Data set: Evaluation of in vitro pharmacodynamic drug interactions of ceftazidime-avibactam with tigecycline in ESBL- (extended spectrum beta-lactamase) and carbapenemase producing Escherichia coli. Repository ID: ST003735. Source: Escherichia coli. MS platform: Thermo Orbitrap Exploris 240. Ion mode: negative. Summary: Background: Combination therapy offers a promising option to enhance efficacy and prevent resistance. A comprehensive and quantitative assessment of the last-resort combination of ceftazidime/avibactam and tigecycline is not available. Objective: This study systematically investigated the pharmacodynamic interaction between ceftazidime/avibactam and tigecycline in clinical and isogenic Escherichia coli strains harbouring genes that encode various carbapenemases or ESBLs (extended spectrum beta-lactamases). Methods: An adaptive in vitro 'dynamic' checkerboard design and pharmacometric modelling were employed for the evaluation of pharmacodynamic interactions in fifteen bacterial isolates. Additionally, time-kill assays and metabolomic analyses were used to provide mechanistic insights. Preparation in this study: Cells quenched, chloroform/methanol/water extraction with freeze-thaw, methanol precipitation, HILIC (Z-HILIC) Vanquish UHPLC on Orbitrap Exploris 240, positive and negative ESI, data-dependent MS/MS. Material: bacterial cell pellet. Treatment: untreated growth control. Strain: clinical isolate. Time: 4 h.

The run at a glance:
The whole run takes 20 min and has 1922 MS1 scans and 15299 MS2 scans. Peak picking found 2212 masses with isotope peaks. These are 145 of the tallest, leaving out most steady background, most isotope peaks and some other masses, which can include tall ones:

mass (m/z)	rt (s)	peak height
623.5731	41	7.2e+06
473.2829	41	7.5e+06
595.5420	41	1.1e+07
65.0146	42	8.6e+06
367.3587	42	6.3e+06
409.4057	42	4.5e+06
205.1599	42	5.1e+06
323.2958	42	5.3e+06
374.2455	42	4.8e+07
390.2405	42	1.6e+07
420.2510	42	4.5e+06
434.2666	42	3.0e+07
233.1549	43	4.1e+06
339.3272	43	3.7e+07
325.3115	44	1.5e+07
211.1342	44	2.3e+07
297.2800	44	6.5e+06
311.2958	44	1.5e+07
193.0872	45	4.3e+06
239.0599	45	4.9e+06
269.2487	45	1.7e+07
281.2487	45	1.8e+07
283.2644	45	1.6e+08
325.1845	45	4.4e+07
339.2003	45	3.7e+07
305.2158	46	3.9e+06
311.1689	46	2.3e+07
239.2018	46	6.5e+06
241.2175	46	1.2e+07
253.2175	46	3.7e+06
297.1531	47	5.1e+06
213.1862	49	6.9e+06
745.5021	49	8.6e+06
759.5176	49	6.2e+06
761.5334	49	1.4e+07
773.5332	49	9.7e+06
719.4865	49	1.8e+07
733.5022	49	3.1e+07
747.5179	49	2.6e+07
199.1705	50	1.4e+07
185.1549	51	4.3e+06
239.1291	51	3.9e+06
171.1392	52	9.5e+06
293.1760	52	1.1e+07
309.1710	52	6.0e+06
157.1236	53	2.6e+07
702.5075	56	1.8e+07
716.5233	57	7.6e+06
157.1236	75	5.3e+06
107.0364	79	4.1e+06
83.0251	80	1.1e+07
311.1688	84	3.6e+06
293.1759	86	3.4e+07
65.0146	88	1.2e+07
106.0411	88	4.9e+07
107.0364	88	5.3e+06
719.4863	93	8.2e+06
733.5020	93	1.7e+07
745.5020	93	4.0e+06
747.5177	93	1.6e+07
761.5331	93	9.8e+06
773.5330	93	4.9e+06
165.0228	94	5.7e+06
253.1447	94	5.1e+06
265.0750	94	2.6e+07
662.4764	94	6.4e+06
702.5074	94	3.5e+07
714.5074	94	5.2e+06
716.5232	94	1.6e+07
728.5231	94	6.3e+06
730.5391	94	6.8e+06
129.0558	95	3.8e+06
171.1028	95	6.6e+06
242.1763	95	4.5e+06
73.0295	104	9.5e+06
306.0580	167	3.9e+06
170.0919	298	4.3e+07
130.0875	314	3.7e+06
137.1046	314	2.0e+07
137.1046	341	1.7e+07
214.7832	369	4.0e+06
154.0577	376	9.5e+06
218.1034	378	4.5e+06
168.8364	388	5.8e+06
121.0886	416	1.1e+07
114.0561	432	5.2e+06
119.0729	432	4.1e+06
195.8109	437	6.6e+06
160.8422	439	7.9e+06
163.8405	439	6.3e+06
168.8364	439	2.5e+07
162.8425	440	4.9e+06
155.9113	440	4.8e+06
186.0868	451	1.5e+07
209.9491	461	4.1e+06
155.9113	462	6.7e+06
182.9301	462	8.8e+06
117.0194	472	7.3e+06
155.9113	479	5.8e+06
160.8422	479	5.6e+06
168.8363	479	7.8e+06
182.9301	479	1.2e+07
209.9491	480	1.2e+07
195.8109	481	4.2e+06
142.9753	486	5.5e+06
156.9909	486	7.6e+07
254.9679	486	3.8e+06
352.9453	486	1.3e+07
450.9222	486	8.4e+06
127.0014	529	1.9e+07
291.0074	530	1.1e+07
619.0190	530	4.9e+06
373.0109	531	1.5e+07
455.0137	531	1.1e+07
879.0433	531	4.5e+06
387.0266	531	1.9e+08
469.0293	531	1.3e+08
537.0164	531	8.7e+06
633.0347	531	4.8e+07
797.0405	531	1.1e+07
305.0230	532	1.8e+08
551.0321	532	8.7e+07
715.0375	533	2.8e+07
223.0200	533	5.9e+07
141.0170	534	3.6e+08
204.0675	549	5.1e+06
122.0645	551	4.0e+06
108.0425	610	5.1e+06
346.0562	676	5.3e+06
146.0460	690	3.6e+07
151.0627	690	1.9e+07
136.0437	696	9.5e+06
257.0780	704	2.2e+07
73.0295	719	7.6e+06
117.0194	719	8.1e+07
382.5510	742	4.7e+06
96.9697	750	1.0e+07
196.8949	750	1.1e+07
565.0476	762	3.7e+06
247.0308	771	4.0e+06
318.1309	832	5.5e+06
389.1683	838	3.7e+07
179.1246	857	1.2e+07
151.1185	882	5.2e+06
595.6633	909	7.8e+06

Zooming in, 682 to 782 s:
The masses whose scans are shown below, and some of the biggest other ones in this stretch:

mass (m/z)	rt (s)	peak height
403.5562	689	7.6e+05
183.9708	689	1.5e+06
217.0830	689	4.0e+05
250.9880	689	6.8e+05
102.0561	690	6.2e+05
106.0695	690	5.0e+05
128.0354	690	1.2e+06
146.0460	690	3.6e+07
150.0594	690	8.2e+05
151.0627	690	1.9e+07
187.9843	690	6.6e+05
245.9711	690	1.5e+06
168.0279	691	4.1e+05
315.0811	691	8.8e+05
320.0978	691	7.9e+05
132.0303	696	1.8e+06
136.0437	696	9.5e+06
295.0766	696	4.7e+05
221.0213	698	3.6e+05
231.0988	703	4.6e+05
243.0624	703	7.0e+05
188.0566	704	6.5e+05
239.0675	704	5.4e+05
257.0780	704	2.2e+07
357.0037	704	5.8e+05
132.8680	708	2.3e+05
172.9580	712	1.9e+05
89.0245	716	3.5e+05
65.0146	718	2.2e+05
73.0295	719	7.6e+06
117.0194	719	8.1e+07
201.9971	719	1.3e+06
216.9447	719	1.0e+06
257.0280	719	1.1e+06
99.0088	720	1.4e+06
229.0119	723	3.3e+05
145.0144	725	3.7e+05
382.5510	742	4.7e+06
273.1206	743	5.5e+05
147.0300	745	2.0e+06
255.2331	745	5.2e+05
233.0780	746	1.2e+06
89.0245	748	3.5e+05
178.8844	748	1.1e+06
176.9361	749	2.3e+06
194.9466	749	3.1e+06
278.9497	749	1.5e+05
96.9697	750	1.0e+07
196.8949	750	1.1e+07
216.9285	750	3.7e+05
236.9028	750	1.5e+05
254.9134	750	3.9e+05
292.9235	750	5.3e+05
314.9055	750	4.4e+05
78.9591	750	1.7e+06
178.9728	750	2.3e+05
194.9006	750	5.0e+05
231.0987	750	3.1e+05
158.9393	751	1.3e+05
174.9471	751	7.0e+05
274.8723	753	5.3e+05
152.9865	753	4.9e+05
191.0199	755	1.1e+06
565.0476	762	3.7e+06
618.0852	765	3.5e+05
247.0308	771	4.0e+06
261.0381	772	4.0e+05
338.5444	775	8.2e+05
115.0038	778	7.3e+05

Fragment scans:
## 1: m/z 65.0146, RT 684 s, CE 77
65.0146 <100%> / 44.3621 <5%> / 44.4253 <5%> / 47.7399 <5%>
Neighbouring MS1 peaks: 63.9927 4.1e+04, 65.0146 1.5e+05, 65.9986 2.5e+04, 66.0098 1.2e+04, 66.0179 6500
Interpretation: Composition C3HN2-; not identified further. This scan alone may not settle the call.

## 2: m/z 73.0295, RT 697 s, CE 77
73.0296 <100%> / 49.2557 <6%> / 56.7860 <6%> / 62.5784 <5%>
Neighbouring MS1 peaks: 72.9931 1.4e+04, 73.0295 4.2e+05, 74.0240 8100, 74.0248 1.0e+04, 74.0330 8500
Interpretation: Tentative composition C3H5O2-. This scan alone may not settle the call.

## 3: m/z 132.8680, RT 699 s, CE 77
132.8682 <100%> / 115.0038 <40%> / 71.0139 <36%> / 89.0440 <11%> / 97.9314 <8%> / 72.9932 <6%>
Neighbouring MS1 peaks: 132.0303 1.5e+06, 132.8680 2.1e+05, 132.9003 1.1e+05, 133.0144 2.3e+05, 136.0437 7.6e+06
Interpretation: No annotation. The spectrum may be mixed.

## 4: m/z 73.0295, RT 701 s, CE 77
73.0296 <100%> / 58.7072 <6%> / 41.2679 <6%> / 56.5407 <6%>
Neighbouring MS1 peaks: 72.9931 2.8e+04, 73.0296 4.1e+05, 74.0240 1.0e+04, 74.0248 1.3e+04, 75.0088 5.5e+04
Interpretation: Tentative composition C3H5O2-. This scan alone may not settle the call.

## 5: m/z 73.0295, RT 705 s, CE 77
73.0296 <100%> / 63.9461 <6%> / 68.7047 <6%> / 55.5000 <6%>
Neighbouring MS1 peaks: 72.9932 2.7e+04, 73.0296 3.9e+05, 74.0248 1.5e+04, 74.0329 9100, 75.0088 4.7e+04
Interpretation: Tentative composition C3H5O2-. This scan alone may not settle the call.

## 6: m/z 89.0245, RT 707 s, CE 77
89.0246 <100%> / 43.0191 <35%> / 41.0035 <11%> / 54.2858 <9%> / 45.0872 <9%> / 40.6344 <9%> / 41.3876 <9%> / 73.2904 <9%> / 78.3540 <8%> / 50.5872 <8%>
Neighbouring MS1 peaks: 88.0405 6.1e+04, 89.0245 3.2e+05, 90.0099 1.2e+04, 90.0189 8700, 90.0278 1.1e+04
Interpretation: Composition C3H5O3-; not identified further.

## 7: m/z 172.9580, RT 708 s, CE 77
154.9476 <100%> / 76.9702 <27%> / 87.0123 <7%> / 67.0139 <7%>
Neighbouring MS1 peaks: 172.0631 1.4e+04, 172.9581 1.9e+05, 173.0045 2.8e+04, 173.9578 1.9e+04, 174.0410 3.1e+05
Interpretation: Likely inorganic or metal-containing ion. (p = 0.65)

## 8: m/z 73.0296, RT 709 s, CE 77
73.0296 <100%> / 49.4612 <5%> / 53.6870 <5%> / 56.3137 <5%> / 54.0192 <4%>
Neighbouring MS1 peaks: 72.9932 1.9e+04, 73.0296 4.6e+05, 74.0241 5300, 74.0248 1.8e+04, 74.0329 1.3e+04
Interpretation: Composition C3H5O2-; not identified further. This scan alone may not settle the call.

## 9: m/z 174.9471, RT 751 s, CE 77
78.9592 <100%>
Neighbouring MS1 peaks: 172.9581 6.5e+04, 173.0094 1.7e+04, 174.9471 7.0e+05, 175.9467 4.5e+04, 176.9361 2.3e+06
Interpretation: Tentative composition CH4O6PS-. This scan alone may not settle the call. (p = 0.70).
Peak assignments: 78.9592 O3P- loss of CH4O3S

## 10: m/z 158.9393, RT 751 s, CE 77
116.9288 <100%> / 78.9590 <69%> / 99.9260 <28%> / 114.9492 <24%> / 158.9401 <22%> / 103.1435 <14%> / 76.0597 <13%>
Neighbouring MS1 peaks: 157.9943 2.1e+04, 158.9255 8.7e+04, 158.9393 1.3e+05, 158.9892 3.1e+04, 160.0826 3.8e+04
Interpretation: Likely metal adduct ion. (p = 0.82) The spectrum may be mixed.

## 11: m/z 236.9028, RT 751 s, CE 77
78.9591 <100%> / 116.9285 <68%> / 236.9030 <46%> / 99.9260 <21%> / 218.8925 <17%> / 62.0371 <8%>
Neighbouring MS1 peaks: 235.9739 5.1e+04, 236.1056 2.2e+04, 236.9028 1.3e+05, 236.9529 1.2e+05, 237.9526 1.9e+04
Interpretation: Likely inorganic or metal-containing ion. (p = 0.80) The spectrum may be mixed.

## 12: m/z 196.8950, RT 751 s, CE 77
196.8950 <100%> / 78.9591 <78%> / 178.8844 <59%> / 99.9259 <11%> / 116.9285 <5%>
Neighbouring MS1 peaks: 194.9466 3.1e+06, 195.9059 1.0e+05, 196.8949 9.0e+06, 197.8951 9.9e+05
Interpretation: Likely inorganic or metal-containing ion. (p = 0.80)

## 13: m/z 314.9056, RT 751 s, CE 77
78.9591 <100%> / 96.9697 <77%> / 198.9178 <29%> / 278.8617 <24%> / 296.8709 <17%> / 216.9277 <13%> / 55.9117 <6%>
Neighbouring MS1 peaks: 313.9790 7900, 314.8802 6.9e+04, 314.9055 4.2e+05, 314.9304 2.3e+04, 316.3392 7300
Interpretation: Likely inorganic or metal-containing ion. (p = 0.80)

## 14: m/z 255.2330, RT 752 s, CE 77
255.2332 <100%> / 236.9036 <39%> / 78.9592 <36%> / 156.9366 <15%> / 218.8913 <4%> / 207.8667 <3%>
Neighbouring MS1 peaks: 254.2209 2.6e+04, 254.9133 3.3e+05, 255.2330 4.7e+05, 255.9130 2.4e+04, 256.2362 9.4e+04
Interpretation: Tentative composition C16H31O2-.

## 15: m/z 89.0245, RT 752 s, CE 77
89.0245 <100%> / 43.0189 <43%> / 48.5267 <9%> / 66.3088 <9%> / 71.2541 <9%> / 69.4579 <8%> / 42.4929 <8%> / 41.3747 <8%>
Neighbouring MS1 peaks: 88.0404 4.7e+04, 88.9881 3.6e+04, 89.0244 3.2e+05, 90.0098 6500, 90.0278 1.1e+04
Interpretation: Composition C3H5O3-; not identified further. This scan alone may not settle the call.

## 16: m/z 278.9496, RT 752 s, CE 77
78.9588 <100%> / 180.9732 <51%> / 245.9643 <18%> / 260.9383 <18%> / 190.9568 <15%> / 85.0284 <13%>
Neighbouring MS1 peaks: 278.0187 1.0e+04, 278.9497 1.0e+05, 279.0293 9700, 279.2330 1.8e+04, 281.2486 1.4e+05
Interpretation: Likely inorganic or metal-containing ion. (p = 0.80)

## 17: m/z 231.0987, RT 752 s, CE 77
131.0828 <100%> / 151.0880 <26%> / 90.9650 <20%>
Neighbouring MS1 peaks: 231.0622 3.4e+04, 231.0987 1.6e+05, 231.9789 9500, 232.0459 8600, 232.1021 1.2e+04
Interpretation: [M-H]- of C9H16N2O5; best candidate, uncertain: N2-Succinyl-ornithine, NCCCC(NC(=O)CCC(=O)O)C(=O)O. (p = 0.56). Class: Carboxylic acids and derivatives.
Ranked candidates for C9H16N2O5 [M-H]-: N2-Succinyl-ornithine, NCCCC(NC(=O)CCC(=O)O)C(=O)O (56%) | other (44%)
Peak assignments: 131.0828 C5H11N2O2- loss of C4H4O3 | 151.0880 C8H11N2O- loss of CH4O4

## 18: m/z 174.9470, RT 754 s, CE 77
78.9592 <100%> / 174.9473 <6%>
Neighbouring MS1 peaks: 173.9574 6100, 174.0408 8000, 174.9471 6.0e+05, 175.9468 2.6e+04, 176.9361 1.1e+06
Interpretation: Tentative composition CH4O6PS-. This scan alone may not settle the call. (p = 0.70).
Peak assignments: 78.9592 O3P- loss of CH4O3S | 174.9473 precursor

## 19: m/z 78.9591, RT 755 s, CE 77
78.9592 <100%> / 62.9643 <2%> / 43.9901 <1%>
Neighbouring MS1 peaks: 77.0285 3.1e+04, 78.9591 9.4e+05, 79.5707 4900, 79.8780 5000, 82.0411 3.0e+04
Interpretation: Tentative composition CClO2-. This scan alone may not settle the call.

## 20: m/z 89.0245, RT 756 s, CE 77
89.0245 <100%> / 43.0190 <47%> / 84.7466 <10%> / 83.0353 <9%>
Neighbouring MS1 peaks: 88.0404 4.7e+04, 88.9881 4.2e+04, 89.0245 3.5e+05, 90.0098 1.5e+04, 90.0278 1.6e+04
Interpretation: Composition C3H5O3-; not identified further. This scan alone may not settle the call. (p = 0.98).
Peak assignments: 43.0190 C2H3O- loss of CH2O2 | 89.0245 precursor

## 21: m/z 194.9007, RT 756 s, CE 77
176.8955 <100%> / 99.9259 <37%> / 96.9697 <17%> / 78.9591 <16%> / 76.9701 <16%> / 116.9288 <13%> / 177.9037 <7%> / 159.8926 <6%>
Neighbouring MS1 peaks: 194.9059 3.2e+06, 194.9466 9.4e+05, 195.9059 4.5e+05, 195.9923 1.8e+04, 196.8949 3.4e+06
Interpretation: Likely inorganic or metal-containing ion. (p = 0.80) The spectrum may be mixed.

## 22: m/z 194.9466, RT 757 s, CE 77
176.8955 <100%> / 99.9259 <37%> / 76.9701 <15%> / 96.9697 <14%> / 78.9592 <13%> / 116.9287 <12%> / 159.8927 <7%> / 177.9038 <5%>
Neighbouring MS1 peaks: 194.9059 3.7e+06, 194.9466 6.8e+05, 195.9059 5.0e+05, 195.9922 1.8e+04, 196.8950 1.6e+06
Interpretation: Likely inorganic or metal-containing ion. (p = 0.80) The spectrum may be mixed.

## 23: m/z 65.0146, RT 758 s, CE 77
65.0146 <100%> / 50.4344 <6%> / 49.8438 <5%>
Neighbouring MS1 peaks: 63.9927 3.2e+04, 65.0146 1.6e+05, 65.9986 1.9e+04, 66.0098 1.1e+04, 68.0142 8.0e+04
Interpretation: Composition C3HN2-; not identified further. This scan alone may not settle the call.

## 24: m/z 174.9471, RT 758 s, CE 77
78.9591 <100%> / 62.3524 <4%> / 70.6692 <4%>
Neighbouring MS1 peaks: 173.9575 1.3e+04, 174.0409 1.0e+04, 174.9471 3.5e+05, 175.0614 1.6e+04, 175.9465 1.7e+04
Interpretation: Tentative composition CH4O6PS-. This scan alone may not settle the call. (p = 0.70).
Peak assignments: 78.9591 O3P- loss of CH4O3S

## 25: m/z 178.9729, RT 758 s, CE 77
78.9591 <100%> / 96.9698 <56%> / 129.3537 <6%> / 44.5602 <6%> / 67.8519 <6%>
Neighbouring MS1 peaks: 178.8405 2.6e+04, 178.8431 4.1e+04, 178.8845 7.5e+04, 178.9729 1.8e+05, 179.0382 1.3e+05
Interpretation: Tentative composition C2H5NaO6P-. Another ion of the same compound would help confirm this. (p = 0.69) The spectrum may be mixed.
Peak assignments: 78.9591 O3P- loss of C2H5NaO3 | 96.9698 H2O4P- loss of C2H3NaO2

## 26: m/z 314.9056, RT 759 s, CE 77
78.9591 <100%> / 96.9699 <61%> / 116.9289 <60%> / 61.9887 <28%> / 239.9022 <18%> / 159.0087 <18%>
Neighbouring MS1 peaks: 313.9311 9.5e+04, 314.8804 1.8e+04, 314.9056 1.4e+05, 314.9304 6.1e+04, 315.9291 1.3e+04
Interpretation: Likely inorganic or metal-containing ion. (p = 0.80)

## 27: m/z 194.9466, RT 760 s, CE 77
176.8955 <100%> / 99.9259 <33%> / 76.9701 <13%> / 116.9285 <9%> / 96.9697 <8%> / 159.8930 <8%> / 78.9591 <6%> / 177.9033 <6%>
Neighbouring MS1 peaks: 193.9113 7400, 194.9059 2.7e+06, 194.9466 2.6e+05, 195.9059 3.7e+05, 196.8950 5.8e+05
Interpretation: Likely inorganic or metal-containing ion. (p = 0.80) The spectrum may be mixed.

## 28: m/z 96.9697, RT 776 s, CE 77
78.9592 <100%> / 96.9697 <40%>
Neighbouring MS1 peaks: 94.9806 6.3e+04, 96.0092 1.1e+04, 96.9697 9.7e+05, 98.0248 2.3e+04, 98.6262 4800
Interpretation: Composition CH2ClO3-; not identified further. This scan alone may not settle the call. (p = 0.92).
Peak assignments: 78.9592 CClO2- loss of H2O | 96.9697 precursor

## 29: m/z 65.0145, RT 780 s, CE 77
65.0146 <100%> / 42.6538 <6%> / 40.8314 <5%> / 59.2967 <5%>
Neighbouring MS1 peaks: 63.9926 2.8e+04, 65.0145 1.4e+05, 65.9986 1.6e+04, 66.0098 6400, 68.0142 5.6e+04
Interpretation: Composition C3HN2-; not identified further. This scan alone may not settle the call.

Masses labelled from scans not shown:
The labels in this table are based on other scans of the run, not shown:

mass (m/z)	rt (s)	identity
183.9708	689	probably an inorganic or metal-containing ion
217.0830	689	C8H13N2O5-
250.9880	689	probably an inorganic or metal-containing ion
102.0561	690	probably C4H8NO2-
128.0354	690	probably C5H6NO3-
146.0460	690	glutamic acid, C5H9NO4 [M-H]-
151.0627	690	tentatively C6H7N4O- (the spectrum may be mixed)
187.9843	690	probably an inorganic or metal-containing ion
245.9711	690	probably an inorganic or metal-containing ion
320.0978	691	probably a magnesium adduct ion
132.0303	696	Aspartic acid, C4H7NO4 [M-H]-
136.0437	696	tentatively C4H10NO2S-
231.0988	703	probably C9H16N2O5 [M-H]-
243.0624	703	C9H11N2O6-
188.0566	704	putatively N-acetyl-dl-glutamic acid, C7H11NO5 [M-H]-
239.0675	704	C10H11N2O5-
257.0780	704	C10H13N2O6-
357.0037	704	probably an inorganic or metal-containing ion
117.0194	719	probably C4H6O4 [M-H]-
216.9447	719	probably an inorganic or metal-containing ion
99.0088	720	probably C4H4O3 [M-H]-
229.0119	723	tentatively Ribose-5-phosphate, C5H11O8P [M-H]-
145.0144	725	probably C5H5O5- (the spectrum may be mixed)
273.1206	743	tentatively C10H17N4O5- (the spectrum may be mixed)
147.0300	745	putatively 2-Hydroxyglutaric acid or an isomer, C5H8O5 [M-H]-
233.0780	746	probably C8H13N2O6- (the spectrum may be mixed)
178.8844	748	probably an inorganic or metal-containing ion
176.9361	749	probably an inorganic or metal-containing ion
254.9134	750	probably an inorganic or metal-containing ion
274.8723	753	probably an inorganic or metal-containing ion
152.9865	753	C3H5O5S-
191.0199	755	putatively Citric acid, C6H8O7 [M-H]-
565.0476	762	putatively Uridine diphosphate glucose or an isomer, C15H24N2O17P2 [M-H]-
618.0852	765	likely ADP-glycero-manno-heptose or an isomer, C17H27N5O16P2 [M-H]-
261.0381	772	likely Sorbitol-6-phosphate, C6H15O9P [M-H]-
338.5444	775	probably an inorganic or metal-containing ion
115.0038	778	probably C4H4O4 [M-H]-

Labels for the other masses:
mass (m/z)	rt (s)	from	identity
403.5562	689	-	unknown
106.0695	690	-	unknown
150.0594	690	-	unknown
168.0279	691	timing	probably [M+Na-2H]- of the molecule that gives 146.0460 (glutamic acid)
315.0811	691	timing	probably [2M+Na-2H]- of the molecule that gives 146.0460 (glutamic acid)
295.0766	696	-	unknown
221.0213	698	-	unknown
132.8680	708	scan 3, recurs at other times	unknown (perhaps background, or a peak's tail)
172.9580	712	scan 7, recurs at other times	probably an inorganic or metal-containing ion (perhaps background, or a peak's tail)
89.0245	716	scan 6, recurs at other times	probably C3H5O3- (perhaps background, or a peak's tail)
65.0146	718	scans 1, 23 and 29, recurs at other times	probably C3HN2- (perhaps background, or a peak's tail)
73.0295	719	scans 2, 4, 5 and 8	tentatively C3H5O2-
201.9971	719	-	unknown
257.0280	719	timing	probably [2M+Na-2H]- of the molecule that gives 117.0194 (C4H6O4)
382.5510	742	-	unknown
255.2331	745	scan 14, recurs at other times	tentatively C16H31O2- (perhaps background, or a peak's tail)
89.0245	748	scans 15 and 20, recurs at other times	probably C3H5O3- (perhaps background, or a peak's tail)
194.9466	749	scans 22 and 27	probably an inorganic or metal-containing ion
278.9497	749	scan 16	probably an inorganic or metal-containing ion
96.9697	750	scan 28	probably CH2ClO3-
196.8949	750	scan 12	probably an inorganic or metal-containing ion
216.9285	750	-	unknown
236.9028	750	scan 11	probably an inorganic or metal-containing ion
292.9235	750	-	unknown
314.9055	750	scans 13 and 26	probably an inorganic or metal-containing ion
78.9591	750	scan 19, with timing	CClO2-, probably an in-source fragment of the molecule that gives 96.9697 (CH2ClO3-)
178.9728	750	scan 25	tentatively C2H5NaO6P- (the spectrum may be mixed)
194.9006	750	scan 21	probably an inorganic or metal-containing ion
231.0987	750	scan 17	tentatively N2-Succinyl-ornithine, C9H16N2O5 [M-H]-
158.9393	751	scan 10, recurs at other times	probably a metal adduct ion (perhaps background, or a peak's tail)
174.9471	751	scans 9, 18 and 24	tentatively CH4O6PS-
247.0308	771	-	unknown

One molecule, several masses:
- At 690 s, 3 masses probably come from one molecule, glutamic acid (C5H9NO4): 146.0460 [M-H]-, 168.0279 [M+Na-2H]- and 315.0811 [2M+Na-2H]-.
- At 719 s, 2 masses probably come from one molecule, C4H6O4: 117.0194 [M-H]- and 257.0280 [2M+Na-2H]-.